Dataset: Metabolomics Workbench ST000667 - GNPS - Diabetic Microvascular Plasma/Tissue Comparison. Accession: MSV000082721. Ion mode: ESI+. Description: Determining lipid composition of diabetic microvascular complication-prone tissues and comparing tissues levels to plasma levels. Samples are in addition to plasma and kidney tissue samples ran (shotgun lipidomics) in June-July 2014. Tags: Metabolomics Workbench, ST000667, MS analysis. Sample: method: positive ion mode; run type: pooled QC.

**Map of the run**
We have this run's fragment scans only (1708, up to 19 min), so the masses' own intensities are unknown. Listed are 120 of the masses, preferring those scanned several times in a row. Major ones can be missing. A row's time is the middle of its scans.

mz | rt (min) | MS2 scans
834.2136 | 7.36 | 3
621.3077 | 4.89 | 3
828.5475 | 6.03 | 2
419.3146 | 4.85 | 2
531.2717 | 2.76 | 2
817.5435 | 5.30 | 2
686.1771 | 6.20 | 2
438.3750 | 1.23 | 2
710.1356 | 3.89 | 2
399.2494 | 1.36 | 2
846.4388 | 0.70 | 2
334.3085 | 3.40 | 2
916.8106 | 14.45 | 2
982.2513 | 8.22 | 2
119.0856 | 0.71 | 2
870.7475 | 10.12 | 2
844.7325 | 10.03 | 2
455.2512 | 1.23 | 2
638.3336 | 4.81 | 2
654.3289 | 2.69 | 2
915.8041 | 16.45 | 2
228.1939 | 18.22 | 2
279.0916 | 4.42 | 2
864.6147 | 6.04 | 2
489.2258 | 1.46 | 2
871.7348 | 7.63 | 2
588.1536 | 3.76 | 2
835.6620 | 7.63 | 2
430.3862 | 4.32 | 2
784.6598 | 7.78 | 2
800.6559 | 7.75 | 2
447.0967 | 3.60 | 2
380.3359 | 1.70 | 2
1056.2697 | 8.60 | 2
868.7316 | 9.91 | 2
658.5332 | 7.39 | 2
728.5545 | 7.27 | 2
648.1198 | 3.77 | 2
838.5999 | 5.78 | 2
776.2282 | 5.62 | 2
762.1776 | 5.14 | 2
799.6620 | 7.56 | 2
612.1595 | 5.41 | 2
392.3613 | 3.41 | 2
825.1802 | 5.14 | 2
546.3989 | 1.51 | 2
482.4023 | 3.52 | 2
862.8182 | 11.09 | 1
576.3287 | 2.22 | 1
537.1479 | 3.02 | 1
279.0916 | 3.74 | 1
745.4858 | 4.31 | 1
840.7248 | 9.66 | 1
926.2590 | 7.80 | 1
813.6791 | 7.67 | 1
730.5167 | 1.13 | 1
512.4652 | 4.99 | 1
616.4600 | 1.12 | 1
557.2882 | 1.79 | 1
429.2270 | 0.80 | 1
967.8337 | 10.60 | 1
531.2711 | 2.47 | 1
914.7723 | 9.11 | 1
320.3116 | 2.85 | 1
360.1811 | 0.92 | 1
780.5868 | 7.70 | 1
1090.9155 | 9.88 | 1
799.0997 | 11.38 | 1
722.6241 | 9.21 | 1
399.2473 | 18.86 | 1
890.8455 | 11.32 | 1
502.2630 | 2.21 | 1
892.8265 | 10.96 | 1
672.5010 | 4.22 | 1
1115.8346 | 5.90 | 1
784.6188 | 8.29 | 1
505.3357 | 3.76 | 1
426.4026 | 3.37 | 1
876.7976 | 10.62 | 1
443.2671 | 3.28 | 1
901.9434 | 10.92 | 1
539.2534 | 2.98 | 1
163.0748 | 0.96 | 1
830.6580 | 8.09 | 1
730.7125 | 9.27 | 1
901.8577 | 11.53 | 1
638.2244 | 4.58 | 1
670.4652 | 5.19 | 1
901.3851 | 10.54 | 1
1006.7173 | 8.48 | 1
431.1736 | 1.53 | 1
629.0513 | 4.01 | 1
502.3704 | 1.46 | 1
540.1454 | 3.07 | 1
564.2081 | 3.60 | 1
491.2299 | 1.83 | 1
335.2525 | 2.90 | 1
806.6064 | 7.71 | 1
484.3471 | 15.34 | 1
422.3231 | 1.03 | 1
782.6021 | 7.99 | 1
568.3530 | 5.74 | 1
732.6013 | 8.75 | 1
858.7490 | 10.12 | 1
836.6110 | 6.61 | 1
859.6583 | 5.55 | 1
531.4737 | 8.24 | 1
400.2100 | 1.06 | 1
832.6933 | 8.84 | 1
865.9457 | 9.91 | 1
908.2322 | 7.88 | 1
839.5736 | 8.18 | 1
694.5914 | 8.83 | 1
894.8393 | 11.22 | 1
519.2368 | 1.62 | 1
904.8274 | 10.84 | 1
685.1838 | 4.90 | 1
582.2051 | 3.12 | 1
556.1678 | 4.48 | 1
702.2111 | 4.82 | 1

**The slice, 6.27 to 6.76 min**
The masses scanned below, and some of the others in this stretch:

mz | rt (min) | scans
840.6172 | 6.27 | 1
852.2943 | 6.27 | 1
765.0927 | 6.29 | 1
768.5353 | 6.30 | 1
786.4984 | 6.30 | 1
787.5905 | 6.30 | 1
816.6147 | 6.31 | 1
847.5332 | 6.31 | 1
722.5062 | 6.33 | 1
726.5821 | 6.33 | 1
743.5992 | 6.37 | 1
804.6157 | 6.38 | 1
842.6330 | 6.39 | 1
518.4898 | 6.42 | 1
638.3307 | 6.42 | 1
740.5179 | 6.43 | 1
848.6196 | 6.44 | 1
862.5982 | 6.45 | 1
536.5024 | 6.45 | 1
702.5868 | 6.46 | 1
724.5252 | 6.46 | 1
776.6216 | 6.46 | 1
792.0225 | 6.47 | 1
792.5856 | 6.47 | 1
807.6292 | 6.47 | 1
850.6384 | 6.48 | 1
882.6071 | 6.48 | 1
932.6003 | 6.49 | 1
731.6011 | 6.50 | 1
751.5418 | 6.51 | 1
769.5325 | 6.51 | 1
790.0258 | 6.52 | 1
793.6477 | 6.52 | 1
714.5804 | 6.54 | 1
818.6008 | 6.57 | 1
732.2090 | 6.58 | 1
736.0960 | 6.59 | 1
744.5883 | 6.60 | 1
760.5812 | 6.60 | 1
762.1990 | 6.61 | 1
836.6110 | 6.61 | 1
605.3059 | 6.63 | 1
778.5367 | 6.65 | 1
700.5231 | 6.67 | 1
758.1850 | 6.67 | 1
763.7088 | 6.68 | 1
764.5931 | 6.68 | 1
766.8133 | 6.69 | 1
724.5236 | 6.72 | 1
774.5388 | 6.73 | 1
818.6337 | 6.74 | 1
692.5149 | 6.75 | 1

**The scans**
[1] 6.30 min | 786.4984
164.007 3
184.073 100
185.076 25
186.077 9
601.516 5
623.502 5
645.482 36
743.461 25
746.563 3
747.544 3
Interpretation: Tentative composition C43H74NNaO8P+.
Peak formulas, by exact mass:
- 743.461 C41H69NaO8P+ (loss of C2H5N)

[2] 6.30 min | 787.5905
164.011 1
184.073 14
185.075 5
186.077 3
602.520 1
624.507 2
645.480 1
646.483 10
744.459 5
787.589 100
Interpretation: Tentative composition C43H84N2O8P+.
Peak formulas, by exact mass:
- 164.011 C4H7NO4P+
- 184.073 C5H15NO4P+
- 645.480 C36H70O7P+
- 646.483 C35H69NO7P+
- 787.589 C43H84N2O8P+ precursor

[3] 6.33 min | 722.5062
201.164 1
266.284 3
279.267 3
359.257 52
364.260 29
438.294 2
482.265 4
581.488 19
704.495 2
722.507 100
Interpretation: C41H73NO7P+; most likely C41H72NO7P as [M+H]+. No structure assigned. Likely class: Glycerophospholipids.
Peak formulas, by exact mass:
- 266.284 C18H36N+
- 279.267 C19H35O+
- 359.257 C23H35O3+
- 364.260 C18H39NO4P+
- 482.265 C25H41NO6P+
- 722.507 C41H73NO7P+ precursor

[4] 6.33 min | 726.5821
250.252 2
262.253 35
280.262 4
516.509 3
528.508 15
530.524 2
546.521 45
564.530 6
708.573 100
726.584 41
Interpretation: Likely the lipid HexCer 36:2;O2 (C42H79NO8, [M+H]+).
Peak formulas, by exact mass:
- 262.253 C18H32N+
- 280.262 C18H34NO+
- 546.521 C36H68NO2+
- 564.530 C36H70NO3+
- 708.573 C42H78NO7+ (loss of H2O)
- 726.584 C42H80NO8+ precursor

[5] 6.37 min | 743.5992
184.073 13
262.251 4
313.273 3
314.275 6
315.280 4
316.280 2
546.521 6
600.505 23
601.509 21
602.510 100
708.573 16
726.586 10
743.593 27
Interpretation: Likely the lipid SM 37:2;O2 (C42H83N2O6P, [M+H]+). A better scan would help confirm this.
Peak formulas, by exact mass:
- 184.073 C5H15NO4P+
- 546.521 C36H68NO2+
- 708.573 C42H79NO5P+ (loss of H2O + NH3)

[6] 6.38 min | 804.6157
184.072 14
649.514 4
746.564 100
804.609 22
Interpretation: Tentative composition C43H87N3O8P+. Another ion of the same compound would help confirm this.
Peak formulas, by exact mass:
- 746.564 C41H81NO8P+ (loss of C2H6N2)

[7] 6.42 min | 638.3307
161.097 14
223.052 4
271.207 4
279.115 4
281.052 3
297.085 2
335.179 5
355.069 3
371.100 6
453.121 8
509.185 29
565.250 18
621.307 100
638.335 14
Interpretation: Tentative composition C33H54NO7P2+.
Structure candidates for C33H50O7P2 [M+NH4]+, most likely first:
- 0.39 CC(C)(C)c1ccc(OP2OCC3(CO2)COP(=O)(Oc2ccc(C(C)(C)C)cc2C(C)(C)C)OC3)c(C(C)(C)C)c1
- 0.61 not listed
Peak formulas, by exact mass:
- 161.097 C11H13O+
- 223.052 C11H12O3P+
- 271.207 C19H27O+
- 453.121 C21H27O7P2+
- 509.185 C25H35O7P2+
- 565.250 C29H43O7P2+ (loss of C4H11N)
- 621.307 C33H51O7P2+ (loss of NH3)
- 638.335 C33H54NO7P2+ precursor

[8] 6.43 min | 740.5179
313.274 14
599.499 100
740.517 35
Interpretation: Lipid: PE 36:4 (C41H74NO8P, [M+H]+). Sum composition; the individual chains are not resolved.
Peak formulas, by exact mass:
- 313.274 C19H37O3+
- 740.517 C41H75NO8P+ precursor

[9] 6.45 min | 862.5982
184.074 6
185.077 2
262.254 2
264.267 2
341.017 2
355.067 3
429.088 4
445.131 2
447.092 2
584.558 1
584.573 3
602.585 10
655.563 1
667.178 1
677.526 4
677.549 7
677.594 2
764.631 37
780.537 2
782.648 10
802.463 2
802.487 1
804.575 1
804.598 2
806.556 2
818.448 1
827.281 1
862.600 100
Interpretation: The ion is C46H88NO11S+. A better scan would help confirm this.
Peak formulas, by exact mass:
- 262.254 C18H32N+
- 264.267 C18H34N+
- 341.017 C10H13O11S+
- 602.585 C40H76NO2+
- 782.648 C46H88NO8+ (loss of SO3)
- 804.598 C44H86NO9S+ (loss of C2H2O2)
- 862.600 C46H88NO11S+ precursor

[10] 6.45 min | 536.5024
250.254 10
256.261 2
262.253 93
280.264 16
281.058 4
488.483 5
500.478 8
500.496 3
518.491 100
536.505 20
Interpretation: C34H66NO3+; most likely C34H65NO3 as [M+H]+. No structure assigned. Likely class: Sphingolipids.
Peak formulas, by exact mass:
- 250.254 C17H32N+
- 262.253 C18H32N+
- 280.264 C18H34NO+
- 488.483 C33H62NO+ (loss of CH4O2)
- 500.478 C34H62NO+ (loss of 2 H2O)
- 518.491 C34H64NO2+ (loss of H2O)
- 536.505 C34H66NO3+ precursor

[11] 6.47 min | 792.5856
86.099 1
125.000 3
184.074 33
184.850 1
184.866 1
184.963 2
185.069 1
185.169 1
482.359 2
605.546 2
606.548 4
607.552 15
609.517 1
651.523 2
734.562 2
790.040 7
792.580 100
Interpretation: [M+H]+ of PC O-38:6, C46H82NO7P (rule-based lipid annotation).
Peak formulas, by exact mass:
- 125.000 C2H6O4P+
- 184.074 C5H15NO4P+
- 606.548 C38H72NO4+
- 792.580 C46H83NO7P+ precursor

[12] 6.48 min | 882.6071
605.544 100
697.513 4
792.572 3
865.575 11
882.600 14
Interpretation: C45H89NO13P+; most likely C45H85O13P as [M+NH4]+. No structure assigned.
Peak formulas, by exact mass:
- 865.575 C45H86O13P+ (loss of NH3)
- 882.600 C45H89NO13P+ precursor

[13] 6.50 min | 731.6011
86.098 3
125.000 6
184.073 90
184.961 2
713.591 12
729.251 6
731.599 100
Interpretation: sphingomyelin; SM 36:1;O2; C41H83N2O6P; [M+H]+. Only the total of carbons and double bonds is known.
Peak formulas, by exact mass:
- 125.000 C2H6O4P+
- 184.073 C5H15NO4P+
- 713.591 C41H82N2O5P+ (loss of H2O)
- 731.599 C41H84N2O6P+ precursor

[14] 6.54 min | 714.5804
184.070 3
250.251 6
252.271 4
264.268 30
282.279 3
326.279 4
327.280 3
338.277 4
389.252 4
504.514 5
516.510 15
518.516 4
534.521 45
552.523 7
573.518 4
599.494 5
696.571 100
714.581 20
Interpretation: [M+H]+ of HexCer 18:1;O2/17:0, C41H79NO8 (rule-based lipid annotation). Double-bond positions are not determined.
Peak formulas, by exact mass:
- 250.251 C17H32N+
- 264.268 C18H34N+
- 389.252 C20H37O7+
- 504.514 C34H66NO+
- 516.510 C35H66NO+
- 534.521 C35H68NO2+
- 696.571 C41H78NO7+ (loss of H2O)
- 714.581 C41H80NO8+ precursor

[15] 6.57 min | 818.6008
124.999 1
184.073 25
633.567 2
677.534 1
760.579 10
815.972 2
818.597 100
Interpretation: Lipid: PC O-40:7 (C48H84NO7P, [M+H]+).
Peak formulas, by exact mass:
- 184.073 C5H15NO4P+
- 818.597 C48H85NO7P+ precursor

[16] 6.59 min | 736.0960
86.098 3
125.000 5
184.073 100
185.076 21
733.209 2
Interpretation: Candidate ion formulas, none certain: C22H32N3O21P2+, score 0.29. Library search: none.

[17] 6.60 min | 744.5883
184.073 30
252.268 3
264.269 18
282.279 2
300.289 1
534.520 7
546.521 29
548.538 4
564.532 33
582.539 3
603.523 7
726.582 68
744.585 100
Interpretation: C42H83NO7P+ fits the precursor's mass; [M+H]+ of C42H82NO7P. Structure not assigned.
Peak formulas, by exact mass:
- 184.073 C5H15NO4P+
- 252.268 C17H34N+
- 264.269 C18H34N+
- 534.520 C35H68NO2+
- 546.521 C36H68NO2+
- 548.538 C36H70NO2+
- 564.532 C36H70NO3+
- 726.582 C42H81NO6P+ (loss of H2O)
- 744.585 C42H83NO7P+ precursor

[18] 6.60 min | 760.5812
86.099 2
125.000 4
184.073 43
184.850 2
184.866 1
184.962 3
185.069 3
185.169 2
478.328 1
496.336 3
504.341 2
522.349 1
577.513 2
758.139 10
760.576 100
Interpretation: Level 3: PC 34:1 | C42H82NO8P | [M+H]+.
Peak formulas, by exact mass:
- 125.000 C2H6O4P+
- 184.073 C5H15NO4P+
- 496.336 C24H51NO7P+
- 760.576 C42H83NO8P+ precursor

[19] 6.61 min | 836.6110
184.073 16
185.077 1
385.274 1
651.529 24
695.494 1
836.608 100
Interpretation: PC 40:5, C48H86NO8P, [M+H]+; phosphatidylcholine by its class-specific fragments.
Peak formulas, by exact mass:
- 184.073 C5H15NO4P+
- 651.529 C36H76O7P+
- 836.608 C48H87NO8P+ precursor

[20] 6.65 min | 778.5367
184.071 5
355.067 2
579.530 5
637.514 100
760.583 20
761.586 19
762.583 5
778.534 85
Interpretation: phosphatidylethanolamine; PE 39:6; C44H76NO8P; [M+H]+.

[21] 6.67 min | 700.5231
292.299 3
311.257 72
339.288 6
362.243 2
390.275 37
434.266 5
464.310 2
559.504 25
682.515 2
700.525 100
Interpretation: C39H75NO7P+; most likely C39H74NO7P as [M+H]+. No structure assigned.
Peak formulas, by exact mass:
- 311.257 C19H35O3+
- 339.288 C21H39O3+
- 390.275 C20H41NO4P+
- 434.266 C21H41NO6P+
- 559.504 C37H67O3+
- 700.525 C39H75NO7P+ precursor

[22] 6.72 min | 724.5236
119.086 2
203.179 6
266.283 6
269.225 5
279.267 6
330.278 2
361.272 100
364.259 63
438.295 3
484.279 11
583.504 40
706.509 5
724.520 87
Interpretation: C41H74NO7P, seen as [M+H]+: PE O-36:5.
Peak formulas, by exact mass:
- 119.086 C9H11+
- 203.179 C15H23+
- 266.283 C18H36N+
- 269.225 C20H29+
- 279.267 C19H35O+
- 330.278 C22H36NO+
- 361.272 C23H37O3+
- 364.259 C18H39NO4P+
- 438.295 C21H45NO6P+
- 484.279 C25H43NO6P+
- 583.504 C39H67O3+
- 724.520 C41H75NO7P+ precursor

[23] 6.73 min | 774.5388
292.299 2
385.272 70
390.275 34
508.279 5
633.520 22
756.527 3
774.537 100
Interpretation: C45H77NO7P+; most likely C45H76NO7P as [M+H]+. No structure assigned.
Peak formulas, by exact mass:
- 390.275 C20H41NO4P+
- 508.279 C27H43NO6P+
- 756.527 C45H75NO6P+ (loss of H2O)
- 774.537 C45H77NO7P+ precursor

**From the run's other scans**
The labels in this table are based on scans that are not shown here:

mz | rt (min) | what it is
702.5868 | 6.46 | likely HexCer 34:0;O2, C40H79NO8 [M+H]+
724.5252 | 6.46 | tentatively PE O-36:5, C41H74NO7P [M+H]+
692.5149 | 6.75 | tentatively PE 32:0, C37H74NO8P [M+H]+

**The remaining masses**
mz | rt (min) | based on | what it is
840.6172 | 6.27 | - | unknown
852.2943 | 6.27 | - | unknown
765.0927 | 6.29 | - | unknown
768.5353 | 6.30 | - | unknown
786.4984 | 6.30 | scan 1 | tentatively C43H74NNaO8P+
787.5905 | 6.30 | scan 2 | tentatively C43H84N2O8P+
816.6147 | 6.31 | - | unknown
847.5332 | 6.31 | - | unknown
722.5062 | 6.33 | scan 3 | probably C41H72NO7P [M+H]+
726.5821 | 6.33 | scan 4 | likely HexCer 36:2;O2, C42H79NO8 [M+H]+
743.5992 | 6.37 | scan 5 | likely SM 37:2;O2, C42H83N2O6P [M+H]+
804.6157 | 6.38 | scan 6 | tentatively C43H87N3O8P+
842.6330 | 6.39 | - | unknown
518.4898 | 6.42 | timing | probably [M+H-H2O]+ of the molecule that gives 536.5024 (C34H65NO3)
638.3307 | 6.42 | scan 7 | tentatively C33H54NO7P2+
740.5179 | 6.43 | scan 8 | PE 36:4, C41H74NO8P [M+H]+
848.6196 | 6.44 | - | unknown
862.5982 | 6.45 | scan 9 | probably C46H88NO11S+
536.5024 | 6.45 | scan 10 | probably C34H65NO3 [M+H]+
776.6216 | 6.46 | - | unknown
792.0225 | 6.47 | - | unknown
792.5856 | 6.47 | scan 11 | PC O-38:6, C46H82NO7P [M+H]+
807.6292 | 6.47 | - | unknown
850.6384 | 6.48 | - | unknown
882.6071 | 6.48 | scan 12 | probably C45H85O13P [M+NH4]+
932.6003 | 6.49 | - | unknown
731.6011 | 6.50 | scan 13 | SM 36:1;O2, C41H83N2O6P [M+H]+
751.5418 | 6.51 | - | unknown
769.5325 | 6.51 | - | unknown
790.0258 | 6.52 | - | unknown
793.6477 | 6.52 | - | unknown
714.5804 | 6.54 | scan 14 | HexCer 18:1;O2/17:0, C41H79NO8 [M+H]+
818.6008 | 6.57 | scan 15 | PC O-40:7, C48H84NO7P [M+H]+
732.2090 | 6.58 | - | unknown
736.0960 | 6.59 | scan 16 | unknown
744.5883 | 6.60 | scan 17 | probably C42H82NO7P [M+H]+
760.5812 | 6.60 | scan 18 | PC 34:1, C42H82NO8P [M+H]+
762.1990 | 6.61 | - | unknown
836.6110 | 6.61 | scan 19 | PC 40:5, C48H86NO8P [M+H]+
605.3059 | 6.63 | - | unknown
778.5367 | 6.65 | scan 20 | PE 39:6, C44H76NO8P [M+H]+
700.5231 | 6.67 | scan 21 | probably C39H74NO7P [M+H]+
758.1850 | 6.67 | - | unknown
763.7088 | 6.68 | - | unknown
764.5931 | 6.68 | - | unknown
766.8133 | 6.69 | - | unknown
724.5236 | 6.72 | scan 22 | putatively PE O-36:5, C41H74NO7P [M+H]+
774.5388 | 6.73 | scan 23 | probably C45H76NO7P [M+H]+
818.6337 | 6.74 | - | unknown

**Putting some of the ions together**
- At 6.45 min, 2 masses probably come from one molecule, C34H65NO3: 536.5024 [M+H]+ and 518.4898 [M+H-H2O]+.